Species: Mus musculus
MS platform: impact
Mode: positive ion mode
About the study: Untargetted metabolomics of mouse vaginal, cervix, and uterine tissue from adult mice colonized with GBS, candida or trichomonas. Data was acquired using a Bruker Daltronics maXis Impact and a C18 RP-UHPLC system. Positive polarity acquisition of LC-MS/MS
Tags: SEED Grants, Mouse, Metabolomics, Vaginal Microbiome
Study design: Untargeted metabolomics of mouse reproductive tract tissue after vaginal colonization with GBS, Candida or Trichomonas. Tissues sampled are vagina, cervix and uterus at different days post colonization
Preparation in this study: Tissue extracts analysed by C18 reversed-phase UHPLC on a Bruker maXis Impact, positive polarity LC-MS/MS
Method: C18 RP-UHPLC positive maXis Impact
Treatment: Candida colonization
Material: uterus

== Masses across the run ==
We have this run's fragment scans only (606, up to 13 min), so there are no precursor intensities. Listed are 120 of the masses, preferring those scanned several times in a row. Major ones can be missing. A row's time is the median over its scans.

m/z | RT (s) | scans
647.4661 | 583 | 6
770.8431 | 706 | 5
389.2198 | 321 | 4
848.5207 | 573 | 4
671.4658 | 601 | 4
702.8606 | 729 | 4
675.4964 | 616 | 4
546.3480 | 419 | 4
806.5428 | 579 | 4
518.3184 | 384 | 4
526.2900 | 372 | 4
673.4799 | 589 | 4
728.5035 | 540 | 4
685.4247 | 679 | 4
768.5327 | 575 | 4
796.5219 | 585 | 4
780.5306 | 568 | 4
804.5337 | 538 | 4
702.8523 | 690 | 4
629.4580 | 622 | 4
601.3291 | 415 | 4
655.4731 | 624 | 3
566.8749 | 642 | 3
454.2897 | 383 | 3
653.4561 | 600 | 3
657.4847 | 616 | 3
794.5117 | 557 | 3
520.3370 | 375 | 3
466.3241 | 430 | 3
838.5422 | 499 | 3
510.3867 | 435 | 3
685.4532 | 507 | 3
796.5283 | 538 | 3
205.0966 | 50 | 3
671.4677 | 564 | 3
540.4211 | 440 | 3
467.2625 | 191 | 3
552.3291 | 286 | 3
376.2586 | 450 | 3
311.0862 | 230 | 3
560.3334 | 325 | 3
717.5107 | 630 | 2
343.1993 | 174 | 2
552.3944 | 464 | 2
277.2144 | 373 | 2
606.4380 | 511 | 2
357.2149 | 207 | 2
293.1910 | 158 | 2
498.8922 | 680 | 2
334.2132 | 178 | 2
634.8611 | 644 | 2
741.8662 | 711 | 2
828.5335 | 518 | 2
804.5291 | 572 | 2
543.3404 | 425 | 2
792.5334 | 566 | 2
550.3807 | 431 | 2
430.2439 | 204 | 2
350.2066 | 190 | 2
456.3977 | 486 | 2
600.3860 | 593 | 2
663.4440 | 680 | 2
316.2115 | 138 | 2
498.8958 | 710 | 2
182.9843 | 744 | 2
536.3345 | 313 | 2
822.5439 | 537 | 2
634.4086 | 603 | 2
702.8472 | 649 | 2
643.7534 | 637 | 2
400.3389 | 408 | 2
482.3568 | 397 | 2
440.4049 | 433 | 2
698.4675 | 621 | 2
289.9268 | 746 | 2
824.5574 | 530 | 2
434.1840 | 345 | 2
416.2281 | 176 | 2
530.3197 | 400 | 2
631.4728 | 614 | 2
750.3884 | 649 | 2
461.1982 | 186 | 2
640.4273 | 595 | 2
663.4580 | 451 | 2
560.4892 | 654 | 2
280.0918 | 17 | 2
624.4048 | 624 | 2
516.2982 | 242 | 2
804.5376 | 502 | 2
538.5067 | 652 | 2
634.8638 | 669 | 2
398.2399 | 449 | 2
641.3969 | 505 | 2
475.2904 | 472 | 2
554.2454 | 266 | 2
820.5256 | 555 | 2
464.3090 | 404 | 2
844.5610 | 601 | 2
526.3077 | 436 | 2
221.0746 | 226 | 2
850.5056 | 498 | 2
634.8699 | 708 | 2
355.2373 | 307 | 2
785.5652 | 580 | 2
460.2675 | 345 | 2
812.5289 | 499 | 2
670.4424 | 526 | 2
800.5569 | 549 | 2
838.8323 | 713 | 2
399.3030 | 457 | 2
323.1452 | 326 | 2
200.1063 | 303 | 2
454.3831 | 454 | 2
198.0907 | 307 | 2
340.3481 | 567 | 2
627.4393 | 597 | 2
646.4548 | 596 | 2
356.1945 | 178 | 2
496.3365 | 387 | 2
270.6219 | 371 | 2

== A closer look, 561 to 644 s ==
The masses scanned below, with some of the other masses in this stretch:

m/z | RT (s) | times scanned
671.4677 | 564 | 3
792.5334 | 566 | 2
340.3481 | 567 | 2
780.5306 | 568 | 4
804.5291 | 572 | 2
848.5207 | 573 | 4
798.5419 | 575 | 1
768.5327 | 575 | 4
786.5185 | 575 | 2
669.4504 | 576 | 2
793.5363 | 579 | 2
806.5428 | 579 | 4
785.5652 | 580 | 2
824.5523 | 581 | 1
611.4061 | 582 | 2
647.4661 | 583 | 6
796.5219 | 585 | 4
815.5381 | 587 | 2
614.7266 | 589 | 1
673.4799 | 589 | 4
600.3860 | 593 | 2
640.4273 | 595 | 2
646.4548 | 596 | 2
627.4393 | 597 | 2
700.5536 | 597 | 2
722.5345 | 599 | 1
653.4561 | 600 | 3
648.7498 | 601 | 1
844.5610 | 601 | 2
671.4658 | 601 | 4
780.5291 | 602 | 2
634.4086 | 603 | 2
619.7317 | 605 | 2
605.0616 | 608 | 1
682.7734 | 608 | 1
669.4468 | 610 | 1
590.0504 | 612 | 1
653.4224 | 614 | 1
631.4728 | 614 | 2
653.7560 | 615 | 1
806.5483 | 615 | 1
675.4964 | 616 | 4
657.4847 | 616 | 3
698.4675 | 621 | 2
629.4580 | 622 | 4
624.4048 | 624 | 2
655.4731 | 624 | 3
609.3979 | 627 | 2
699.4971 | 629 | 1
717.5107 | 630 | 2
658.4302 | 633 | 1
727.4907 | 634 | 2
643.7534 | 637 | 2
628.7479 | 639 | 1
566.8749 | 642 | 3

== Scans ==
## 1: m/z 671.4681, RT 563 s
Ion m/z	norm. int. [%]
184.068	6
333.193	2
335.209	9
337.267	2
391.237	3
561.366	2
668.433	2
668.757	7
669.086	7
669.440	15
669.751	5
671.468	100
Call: Best ion formula, uncertain: C34H69N2NaO7P+. This ion alone may not settle the call.

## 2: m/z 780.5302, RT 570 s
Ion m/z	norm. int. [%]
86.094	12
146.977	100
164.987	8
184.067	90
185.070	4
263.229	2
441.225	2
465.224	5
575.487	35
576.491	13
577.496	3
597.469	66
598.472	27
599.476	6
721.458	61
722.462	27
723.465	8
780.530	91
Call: Neutral losses: C3H9N to 721.458. Fragments with one fitting formula: 86.094 C5H12N+.

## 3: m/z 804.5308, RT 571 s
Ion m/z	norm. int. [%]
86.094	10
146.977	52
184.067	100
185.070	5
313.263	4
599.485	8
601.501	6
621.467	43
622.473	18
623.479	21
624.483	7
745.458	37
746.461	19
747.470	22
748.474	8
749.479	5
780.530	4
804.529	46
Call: Neutral losses: C3H9N to 745.458. Fragments with one fitting formula: 86.094 C5H12N+.

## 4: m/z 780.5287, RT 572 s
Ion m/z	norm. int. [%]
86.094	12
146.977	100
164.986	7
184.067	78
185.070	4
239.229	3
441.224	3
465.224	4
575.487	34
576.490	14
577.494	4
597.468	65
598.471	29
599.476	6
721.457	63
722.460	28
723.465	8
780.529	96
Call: Neutral losses: C3H9N to 721.457. Fragments with one fitting formula: 86.094 C5H12N+.

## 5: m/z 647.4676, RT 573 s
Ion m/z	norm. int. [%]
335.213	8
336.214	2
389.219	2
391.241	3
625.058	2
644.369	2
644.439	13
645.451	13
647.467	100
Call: Best ion formula, uncertain: C32H69N2NaO7P+. This ion alone may not settle the call.

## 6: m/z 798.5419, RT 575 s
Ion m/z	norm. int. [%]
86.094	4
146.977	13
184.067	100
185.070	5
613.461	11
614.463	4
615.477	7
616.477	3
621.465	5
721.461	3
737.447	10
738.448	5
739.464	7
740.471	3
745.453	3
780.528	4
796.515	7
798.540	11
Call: Best ion formula, uncertain: C45H78NNaO7P+. This ion alone may not settle the call. Much of the strong signal is not assigned to this ion.

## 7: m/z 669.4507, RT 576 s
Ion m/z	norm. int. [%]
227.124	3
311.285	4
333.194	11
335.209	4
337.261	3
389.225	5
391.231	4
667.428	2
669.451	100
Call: Formula candidates: C37H66O8P+, score 0.10.

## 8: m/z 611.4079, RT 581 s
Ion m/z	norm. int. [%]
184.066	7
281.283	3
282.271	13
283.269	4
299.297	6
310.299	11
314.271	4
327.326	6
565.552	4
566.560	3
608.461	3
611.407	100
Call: Best ion formula, uncertain: C33H60N2O6P+. A better scan would help confirm this.

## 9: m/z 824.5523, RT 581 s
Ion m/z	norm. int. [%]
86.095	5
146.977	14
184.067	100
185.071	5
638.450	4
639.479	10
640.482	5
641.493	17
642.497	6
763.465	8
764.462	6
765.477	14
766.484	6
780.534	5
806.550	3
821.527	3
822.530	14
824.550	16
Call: Best ion formula, uncertain: C44H84KNO8P+. This ion alone may not settle the call.

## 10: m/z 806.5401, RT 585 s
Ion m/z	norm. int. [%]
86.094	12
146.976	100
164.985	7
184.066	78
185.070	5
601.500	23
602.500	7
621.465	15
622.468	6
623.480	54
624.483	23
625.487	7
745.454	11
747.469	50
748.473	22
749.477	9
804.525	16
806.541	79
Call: Neutral losses: C3H9N to 747.469. Fragments with one fitting formula: 86.094 C5H12N+.

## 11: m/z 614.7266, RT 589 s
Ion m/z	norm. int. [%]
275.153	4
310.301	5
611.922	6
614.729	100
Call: Likely inorganic or metal-containing ion. A better scan would help confirm this.

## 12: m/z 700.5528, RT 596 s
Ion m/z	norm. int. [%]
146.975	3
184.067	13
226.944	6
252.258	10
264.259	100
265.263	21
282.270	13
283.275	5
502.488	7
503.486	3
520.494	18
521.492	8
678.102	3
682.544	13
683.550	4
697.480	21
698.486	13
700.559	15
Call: Neutral losses: H2O to 682.544, C6H12O6 to 520.494.

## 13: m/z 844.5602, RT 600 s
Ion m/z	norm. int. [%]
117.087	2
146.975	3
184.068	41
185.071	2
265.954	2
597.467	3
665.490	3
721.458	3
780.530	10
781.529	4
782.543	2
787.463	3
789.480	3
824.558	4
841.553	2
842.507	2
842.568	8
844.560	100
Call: Best ion formula, uncertain: C45H83NO11P+. A better scan would help confirm this.

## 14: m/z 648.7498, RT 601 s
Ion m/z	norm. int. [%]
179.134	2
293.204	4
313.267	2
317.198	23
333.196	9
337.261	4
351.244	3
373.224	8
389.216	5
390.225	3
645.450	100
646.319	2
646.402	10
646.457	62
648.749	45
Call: Likely inorganic or metal-containing ion. A better scan would help confirm this.

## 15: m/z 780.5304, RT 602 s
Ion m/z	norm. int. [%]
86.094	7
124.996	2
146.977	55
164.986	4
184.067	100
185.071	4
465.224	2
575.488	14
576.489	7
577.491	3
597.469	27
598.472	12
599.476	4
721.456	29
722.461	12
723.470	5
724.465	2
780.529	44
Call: Neutral losses: C3H9N to 721.456. Fragments with one fitting formula: 86.094 C5H12N+.

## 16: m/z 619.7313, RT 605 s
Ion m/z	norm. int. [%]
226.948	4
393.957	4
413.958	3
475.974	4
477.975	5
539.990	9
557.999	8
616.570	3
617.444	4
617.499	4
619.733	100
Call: Likely inorganic or metal-containing ion. A better scan would help confirm this.

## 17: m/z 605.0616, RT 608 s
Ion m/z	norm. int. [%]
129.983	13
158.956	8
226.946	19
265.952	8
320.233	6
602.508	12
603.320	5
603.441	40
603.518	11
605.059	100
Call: Likely inorganic or metal-containing ion.

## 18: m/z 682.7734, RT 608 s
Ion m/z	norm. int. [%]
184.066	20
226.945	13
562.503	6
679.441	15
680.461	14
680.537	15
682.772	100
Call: Likely inorganic or metal-containing ion. A better scan would help confirm this.

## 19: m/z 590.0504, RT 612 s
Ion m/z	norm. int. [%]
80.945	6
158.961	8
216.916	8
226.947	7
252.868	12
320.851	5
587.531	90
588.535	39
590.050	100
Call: Likely inorganic or metal-containing ion. A better scan would help confirm this.

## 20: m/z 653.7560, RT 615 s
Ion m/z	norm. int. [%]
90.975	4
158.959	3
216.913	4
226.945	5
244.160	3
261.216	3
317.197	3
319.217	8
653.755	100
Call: Likely inorganic or metal-containing ion. A better scan would help confirm this.

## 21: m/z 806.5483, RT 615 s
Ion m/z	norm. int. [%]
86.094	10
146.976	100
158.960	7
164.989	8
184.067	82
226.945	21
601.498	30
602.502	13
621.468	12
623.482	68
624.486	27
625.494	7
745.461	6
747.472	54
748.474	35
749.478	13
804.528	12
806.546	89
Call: Neutral losses: C3H9N to 747.472. Fragments with one fitting formula: 86.094 C5H12N+.

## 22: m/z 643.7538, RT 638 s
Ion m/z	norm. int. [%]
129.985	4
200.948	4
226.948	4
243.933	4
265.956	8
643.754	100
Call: Likely inorganic or metal-containing ion.

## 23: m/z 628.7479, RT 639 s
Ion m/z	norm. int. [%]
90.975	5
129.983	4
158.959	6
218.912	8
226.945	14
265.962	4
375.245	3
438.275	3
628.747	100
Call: Likely inorganic or metal-containing ion.

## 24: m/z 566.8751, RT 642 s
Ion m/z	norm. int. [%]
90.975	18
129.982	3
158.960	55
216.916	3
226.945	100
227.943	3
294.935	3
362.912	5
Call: Likely inorganic or metal-containing ion.

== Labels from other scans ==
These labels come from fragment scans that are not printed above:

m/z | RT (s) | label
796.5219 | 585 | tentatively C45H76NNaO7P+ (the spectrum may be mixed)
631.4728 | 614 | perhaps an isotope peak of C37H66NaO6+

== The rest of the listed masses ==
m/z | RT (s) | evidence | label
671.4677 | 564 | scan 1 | tentatively C34H69N2NaO7P+
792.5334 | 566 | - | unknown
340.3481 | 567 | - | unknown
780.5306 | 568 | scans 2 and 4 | unknown
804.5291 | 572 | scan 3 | unknown
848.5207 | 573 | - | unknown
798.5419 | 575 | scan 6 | tentatively C45H78NNaO7P+ (the spectrum may be mixed)
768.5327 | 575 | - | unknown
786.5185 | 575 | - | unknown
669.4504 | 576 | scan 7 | unknown
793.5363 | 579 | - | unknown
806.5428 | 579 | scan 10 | unknown
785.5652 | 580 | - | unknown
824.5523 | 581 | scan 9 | tentatively C44H84KNO8P+
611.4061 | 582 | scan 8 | tentatively C33H60N2O6P+
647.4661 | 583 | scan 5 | tentatively C32H69N2NaO7P+
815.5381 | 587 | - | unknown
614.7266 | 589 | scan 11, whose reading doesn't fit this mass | unknown
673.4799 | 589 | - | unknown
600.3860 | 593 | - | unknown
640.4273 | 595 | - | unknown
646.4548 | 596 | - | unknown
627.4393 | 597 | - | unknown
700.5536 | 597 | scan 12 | unknown
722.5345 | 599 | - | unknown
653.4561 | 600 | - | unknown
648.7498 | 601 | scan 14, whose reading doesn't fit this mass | unknown
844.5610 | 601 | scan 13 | tentatively C45H83NO11P+
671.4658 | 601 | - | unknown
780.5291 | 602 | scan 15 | unknown
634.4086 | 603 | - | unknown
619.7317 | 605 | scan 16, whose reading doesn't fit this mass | unknown
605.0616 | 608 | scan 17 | probably an inorganic or metal-containing ion
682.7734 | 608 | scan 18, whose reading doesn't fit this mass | unknown
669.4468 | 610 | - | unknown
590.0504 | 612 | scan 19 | probably an inorganic or metal-containing ion
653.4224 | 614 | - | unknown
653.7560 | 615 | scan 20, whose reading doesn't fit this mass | unknown
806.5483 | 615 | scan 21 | unknown
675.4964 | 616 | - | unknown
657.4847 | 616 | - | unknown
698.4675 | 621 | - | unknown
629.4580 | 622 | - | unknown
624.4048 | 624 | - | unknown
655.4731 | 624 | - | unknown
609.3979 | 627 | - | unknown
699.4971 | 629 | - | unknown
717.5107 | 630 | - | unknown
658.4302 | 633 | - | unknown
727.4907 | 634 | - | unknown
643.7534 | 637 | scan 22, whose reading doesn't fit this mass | unknown
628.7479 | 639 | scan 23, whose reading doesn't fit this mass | unknown
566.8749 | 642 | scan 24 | probably an inorganic or metal-containing ion